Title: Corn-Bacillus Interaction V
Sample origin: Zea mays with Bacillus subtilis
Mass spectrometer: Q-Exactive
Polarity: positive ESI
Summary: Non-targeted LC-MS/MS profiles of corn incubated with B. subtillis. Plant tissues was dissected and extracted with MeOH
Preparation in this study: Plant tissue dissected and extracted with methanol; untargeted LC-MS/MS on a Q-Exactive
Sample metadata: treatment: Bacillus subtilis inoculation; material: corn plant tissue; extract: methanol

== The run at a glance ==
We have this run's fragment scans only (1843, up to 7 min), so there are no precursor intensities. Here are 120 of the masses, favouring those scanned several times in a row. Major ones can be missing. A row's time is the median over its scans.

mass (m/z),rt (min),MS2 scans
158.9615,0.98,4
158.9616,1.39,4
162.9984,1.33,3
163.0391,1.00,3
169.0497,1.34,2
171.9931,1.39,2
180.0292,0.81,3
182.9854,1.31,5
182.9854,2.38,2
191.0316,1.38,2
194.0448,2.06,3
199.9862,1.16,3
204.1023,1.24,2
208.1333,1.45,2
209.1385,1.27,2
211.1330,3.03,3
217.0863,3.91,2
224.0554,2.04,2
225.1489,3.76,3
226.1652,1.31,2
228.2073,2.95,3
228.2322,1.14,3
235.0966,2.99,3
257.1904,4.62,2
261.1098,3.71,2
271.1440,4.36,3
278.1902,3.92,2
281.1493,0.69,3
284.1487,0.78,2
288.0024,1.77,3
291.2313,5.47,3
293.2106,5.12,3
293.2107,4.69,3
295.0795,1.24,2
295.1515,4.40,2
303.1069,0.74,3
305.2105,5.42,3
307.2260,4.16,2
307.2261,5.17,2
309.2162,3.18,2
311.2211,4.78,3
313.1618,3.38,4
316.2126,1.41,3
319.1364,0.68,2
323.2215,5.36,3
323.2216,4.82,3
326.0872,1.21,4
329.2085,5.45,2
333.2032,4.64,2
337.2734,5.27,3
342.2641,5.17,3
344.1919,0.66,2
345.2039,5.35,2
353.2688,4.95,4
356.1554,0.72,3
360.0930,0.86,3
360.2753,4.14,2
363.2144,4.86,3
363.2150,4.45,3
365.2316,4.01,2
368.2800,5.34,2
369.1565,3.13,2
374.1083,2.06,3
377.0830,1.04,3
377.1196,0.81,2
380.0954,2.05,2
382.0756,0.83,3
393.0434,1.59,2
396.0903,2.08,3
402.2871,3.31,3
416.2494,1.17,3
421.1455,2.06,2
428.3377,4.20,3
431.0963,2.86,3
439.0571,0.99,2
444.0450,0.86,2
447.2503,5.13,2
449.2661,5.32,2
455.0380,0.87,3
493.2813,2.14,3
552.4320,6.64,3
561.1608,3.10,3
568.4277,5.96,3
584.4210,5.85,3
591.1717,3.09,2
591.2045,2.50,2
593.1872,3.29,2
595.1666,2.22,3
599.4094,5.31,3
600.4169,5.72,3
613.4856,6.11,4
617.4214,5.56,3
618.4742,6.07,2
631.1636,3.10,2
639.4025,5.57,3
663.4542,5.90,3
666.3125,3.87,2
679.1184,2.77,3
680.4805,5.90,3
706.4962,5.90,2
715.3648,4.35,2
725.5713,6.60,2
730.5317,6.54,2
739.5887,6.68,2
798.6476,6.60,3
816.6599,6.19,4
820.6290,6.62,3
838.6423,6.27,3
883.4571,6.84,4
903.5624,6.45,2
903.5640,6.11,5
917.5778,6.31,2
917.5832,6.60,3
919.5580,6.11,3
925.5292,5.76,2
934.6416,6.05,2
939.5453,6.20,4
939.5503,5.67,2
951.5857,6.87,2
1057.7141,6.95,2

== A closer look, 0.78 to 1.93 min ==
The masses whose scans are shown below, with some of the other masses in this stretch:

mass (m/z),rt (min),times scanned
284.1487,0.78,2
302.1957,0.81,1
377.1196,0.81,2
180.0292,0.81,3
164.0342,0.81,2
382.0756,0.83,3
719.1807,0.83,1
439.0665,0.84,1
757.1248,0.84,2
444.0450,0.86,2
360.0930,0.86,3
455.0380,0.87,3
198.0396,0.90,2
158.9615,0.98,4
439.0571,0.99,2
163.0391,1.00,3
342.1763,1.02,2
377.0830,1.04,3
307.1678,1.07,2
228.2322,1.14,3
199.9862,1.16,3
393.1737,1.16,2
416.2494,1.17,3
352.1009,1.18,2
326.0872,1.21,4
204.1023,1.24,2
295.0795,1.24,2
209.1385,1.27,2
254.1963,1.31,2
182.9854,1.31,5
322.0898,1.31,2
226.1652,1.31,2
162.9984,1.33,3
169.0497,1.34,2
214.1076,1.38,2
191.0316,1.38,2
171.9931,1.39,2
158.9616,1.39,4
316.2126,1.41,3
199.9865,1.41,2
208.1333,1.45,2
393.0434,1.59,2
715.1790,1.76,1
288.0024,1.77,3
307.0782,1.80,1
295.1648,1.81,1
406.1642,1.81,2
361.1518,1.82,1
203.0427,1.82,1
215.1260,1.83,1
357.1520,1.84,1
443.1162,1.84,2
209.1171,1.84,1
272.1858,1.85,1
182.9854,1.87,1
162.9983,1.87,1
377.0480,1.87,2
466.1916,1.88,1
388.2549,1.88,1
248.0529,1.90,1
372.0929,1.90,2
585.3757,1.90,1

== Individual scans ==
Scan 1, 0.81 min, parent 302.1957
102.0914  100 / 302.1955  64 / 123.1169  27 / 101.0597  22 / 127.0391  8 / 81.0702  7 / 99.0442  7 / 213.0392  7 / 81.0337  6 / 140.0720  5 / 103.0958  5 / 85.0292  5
Assigned ions: 123.1169 C9H15+, 102.0914 C5H12NO+, 101.0597 C5H9O2+. Tentatively CC1(C)CC(OC(=O)CCC(=O)O)CC(C)(C)N1CCO (C15H27NO5, [M+H]+).
Candidates for C15H27NO5 [M+H]+, with the chance of each:
- CC1(C)CC(OC(=O)CCC(=O)O)CC(C)(C)N1CCO: 0.62
- CC1(C)CC(O)CC(C)(C)N1CCOC(=O)CCC(=O)O: 0.05
- CCON1C(C)(C)CC(OC(=O)CCC(=O)O)CC1(C)C: 0.04
- CC(O)N1C(C)(C)CC(OC(=O)CCC(=O)O)CC1(C)C: 0.03
- none of these: 0.26

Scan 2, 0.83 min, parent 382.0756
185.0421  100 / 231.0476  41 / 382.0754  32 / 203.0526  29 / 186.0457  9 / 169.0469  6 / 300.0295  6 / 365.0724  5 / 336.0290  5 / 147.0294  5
Likely formula C14H17NO10 ([M+Na]+, ion C14H17NNaO10+). Another ion of the same compound would help confirm this.

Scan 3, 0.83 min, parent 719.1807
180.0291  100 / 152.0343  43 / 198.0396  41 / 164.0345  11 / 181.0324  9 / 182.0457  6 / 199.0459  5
Ion formula probably C28H35N2O20+.

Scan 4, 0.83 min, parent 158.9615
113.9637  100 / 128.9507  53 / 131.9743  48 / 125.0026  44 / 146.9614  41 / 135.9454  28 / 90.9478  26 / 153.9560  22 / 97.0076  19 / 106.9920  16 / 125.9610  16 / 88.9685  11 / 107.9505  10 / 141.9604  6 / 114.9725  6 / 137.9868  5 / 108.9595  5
Likely salt cluster ion.

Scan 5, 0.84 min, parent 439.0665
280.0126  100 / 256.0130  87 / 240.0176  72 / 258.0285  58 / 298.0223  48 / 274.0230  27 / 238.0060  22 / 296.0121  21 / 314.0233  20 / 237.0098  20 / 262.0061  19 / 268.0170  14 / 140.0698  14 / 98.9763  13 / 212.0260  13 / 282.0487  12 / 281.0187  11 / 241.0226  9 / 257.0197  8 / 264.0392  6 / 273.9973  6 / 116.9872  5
Probably not a sample metabolite as such: iron adduct ion, FeC16H24O9Na+.

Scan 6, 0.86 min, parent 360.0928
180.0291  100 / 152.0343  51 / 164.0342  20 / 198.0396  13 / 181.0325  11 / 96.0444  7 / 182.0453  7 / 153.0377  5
Comes out with scan 2, and the two masses fit one molecule, C14H17NO10, as [M+Na]+ there and [M+H]+ here. Neutral losses: C6H10O5 to 198.0396, C6H12O6 to 180.0291. Assigned ions: 198.0396 C8H8NO5+, 180.0291 C8H6NO4+, 164.0342 C8H6NO3+, 152.0343 C7H6NO3+. Tentatively TRIBOA-glucoside, O=C1C(OC2OC(CO)C(O)C(O)C2O)Oc2cc(O)ccc2N1O or a related isomer (C14H17NO10, [M+H]+).

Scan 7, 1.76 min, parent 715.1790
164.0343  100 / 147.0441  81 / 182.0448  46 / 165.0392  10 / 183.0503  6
Formula candidates: C24H35N4O21+, score 0.12. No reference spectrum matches.

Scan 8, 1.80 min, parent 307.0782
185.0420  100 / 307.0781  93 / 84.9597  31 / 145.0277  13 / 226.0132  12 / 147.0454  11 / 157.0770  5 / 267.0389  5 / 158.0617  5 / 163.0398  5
Tentatively Benzoyl-beta-D-glucoside, O=C(OC1OC(CO)C(O)C(O)C1O)c1ccccc1 or a related isomer (C13H16O7, [M+Na]+). Another ion of the same compound would help confirm this.

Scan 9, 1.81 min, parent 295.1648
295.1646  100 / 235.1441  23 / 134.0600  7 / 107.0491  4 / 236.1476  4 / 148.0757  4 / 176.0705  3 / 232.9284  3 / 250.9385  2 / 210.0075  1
Neutral losses: C2H4O2 to 235.1441. Tentatively H-Tyr-Leu-OH, CC(C)CC(NC(=O)C(N)Cc1ccc(O)cc1)C(=O)O or a related isomer (C15H22N2O4, [M+H]+). A better scan would help confirm this.
Candidates for C15H22N2O4 [M+H]+, with the chance of each:
- H-Tyr-Leu-OH, CC(C)CC(NC(=O)C(N)Cc1ccc(O)cc1)C(=O)O: 0.05
- H-Tyr-Ile-OH, CCC(C)C(NC(=O)C(N)Cc1ccc(O)cc1)C(=O)O: 0.05
- CCCCC(NC(=O)C(N)Cc1ccc(O)cc1)C(=O)O: 0.03
- none of these: 0.87

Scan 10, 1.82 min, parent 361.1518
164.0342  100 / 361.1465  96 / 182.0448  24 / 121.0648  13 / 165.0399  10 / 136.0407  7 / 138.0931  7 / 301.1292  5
Low-mass fragments fit 121.0648 C8H9O+. Formula candidates: C15H26N2O6P+, score 0.10. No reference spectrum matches.

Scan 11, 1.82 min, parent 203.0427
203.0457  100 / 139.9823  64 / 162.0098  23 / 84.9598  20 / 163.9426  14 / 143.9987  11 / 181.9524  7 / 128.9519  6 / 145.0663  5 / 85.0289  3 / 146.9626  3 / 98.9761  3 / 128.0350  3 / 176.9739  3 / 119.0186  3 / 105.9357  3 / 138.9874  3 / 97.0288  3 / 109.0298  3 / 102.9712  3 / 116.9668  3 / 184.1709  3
Likely inorganic or metal-containing ion. A better scan would help confirm this.

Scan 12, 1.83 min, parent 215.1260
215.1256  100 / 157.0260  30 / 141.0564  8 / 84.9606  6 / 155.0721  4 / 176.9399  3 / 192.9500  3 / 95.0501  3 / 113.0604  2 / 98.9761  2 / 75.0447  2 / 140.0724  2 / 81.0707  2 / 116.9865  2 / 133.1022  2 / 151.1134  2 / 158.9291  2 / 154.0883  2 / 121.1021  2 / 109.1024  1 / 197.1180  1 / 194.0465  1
Ion formula probably C9H20NaO4+. Another ion of the same compound would help confirm this.

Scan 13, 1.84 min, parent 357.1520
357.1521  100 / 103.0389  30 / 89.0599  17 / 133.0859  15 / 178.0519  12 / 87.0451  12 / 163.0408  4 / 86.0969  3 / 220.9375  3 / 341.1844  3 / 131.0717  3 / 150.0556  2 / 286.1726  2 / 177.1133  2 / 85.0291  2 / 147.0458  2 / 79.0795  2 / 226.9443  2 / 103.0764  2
Low-mass fragments fit 133.0859 C6H13O3+, 103.0389 C4H7O3+, 89.0599 C4H9O2+, 86.0969 C5H12N+, 85.0291 C4H5O2+. Formula: undetermined. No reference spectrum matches.

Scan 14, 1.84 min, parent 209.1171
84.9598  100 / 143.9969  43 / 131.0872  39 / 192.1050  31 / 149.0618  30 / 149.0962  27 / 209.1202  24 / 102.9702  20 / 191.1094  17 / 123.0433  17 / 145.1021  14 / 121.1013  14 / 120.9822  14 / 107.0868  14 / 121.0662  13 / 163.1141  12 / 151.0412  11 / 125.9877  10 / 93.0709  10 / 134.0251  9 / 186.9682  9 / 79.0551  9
Neutral losses: C2H4O2 to 149.0962, CH2O2 + H2O to 145.1021. The ion is C12H17O3+. A better scan would help confirm this. Much of the strong signal is not assigned to this ion.

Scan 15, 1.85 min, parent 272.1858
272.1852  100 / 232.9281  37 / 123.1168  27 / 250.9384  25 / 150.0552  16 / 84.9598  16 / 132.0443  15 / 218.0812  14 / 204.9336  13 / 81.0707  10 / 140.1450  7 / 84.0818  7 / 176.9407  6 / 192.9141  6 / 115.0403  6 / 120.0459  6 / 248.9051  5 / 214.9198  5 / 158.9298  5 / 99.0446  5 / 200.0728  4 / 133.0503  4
Ion formula probably C14H26NO4+. A better scan would help confirm this.

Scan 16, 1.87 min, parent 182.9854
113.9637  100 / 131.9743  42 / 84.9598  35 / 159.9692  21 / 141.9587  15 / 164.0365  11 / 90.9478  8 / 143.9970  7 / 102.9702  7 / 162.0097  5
Likely inorganic or metal-containing ion.

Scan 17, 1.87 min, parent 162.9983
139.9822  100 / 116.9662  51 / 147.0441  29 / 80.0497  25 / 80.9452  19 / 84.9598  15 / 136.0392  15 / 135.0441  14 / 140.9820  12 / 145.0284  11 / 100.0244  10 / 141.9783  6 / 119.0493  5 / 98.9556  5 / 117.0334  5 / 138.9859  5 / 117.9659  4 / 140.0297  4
Likely inorganic or metal-containing ion.

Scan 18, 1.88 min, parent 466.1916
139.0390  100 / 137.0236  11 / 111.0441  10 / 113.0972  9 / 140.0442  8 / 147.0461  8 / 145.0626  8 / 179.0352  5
Ion formula probably C19H32NO12+.

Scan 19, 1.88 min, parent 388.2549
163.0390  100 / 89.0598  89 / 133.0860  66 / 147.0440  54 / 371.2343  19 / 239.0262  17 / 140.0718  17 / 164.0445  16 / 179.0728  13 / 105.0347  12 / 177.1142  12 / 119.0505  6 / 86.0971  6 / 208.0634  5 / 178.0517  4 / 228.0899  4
Likely Octaethylene glycol, OCCOCCOCCOCCOCCOCCOCCOCCO (C16H34O9, [M+NH4]+). Class: Organooxygen compounds. A better scan would help confirm this.
Candidates for C16H34O9 [M+NH4]+, with the chance of each:
- Octaethylene glycol, OCCOCCOCCOCCOCCOCCOCCOCCO: 0.85
- none of these: 0.15

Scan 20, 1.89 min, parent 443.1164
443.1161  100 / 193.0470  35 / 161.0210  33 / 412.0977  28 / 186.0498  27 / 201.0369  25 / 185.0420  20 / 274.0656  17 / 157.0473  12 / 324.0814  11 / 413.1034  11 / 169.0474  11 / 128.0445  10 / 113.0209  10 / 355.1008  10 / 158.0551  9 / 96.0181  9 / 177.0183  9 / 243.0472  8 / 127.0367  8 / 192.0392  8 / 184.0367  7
Likely formula C17H24O12 ([M+Na]+, ion C17H24NaO12+).

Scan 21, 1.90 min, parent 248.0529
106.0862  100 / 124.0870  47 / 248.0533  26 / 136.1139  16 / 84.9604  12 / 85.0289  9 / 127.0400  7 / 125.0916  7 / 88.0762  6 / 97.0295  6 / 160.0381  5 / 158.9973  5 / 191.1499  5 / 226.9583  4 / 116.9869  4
The ion is C10H11NNaO5+. Another ion of the same compound would help confirm this. Much of the strong signal is not assigned to this ion.

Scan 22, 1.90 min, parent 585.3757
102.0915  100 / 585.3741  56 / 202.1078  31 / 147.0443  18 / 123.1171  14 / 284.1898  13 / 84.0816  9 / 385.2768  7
Ion formula probably C30H53N2O9+.
Candidates for C30H52N2O9 [M+H]+, with the chance of each:
- CC1(C)CC(OC(=O)CCC(=O)OC2CC(C)(C)N(CCOC(=O)CCC(=O)O)C(C)(C)C2)CC(C)(C)N1CCO (in silico): 0.10
- none of these: 0.90

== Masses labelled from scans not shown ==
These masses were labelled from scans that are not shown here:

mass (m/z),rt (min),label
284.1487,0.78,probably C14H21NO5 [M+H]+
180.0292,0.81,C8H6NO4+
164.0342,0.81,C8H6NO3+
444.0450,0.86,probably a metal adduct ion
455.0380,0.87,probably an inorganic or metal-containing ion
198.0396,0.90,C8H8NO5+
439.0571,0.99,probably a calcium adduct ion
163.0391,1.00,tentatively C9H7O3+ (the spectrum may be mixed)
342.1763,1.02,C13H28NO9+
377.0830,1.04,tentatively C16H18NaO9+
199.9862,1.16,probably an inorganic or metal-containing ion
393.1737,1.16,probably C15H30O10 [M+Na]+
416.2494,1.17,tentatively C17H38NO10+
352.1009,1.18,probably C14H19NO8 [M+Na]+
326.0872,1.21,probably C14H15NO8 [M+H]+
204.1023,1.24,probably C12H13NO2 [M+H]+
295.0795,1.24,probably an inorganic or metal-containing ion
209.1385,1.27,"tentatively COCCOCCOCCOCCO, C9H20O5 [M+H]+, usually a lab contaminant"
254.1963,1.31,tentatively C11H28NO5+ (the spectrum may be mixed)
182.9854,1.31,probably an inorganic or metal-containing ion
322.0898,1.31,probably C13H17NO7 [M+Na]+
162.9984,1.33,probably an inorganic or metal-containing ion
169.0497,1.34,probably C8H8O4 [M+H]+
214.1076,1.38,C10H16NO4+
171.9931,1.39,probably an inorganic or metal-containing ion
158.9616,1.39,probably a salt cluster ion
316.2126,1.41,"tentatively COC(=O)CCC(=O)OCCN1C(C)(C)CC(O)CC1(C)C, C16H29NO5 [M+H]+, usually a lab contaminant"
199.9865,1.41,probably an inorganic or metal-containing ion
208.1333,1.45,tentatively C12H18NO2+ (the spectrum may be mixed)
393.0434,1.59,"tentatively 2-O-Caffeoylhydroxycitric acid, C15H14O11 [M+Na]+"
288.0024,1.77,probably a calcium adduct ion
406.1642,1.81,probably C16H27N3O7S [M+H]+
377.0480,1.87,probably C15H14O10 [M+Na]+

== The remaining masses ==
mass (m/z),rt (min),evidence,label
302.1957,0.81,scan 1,"tentatively CC1(C)CC(OC(=O)CCC(=O)O)CC(C)(C)N1CCO, C15H27NO5 [M+H]+, usually a lab contaminant"
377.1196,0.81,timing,probably [M+NH4]+ of the molecule that gives 360.0930 (tentatively TRIBOA-glucoside or an isomer)
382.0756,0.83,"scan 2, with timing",probably [M+Na]+ of the molecule that gives 360.0930 (tentatively TRIBOA-glucoside or an isomer)
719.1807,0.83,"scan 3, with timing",probably [2M+H]+ of the molecule that gives 360.0930 (tentatively TRIBOA-glucoside or an isomer)
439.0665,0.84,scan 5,probably an iron adduct ion
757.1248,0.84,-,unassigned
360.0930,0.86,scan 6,"tentatively TRIBOA-glucoside or an isomer, C14H17NO10 [M+H]+"
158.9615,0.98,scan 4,probably a salt cluster ion
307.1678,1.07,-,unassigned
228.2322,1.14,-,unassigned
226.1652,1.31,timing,"probably [M+NH4]+ of the molecule that gives 209.1385 (tentatively COCCOCCOCCOCCO), usually a lab contaminant"
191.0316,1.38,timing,probably [M+Na]+ of the molecule that gives 169.0497 (C8H8O4)
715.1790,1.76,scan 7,unassigned
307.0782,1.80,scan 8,"tentatively Benzoyl-beta-D-glucoside or an isomer, C13H16O7 [M+Na]+"
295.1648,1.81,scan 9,"tentatively H-Tyr-Leu-OH or an isomer, C15H22N2O4 [M+H]+"
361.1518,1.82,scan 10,unassigned
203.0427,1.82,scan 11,probably an inorganic or metal-containing ion
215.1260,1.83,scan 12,tentatively C9H20NaO4+
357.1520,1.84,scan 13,unassigned
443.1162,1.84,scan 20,probably C17H24O12 [M+Na]+
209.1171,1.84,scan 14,probably C12H17O3+ (the spectrum may be mixed)
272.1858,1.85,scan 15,tentatively C14H26NO4+
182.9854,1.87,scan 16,probably an inorganic or metal-containing ion
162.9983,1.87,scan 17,probably an inorganic or metal-containing ion
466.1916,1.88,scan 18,tentatively C19H32NO12+
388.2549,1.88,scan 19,"likely Octaethylene glycol, C16H34O9 [M+NH4]+, usually a lab contaminant"
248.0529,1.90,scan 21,probably C10H11NNaO5+ (the spectrum may be mixed)
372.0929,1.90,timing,probably [M+NH4]+ of the molecule that gives 377.0480 (C15H14O10)
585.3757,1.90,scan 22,tentatively C30H53N2O9+

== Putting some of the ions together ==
- At 0.86 min, 4 masses probably come from one molecule, tentatively TRIBOA-glucoside or an isomer (C14H17NO10): 360.0930 [M+H]+, 382.0756 [M+Na]+, 377.1196 [M+NH4]+ and 719.1807 [2M+H]+.
- At 1.27 min, 2 masses probably come from one molecule, tentatively COCCOCCOCCOCCO (C9H20O5), usually a lab contaminant: 209.1385 [M+H]+ and 226.1652 [M+NH4]+.
- At 1.34 min, 2 masses probably come from one molecule, C8H8O4: 169.0497 [M+H]+ and 191.0316 [M+Na]+.
- At 1.87 min, 2 masses probably come from one molecule, C15H14O10: 377.0480 [M+Na]+ and 372.0929 [M+NH4]+.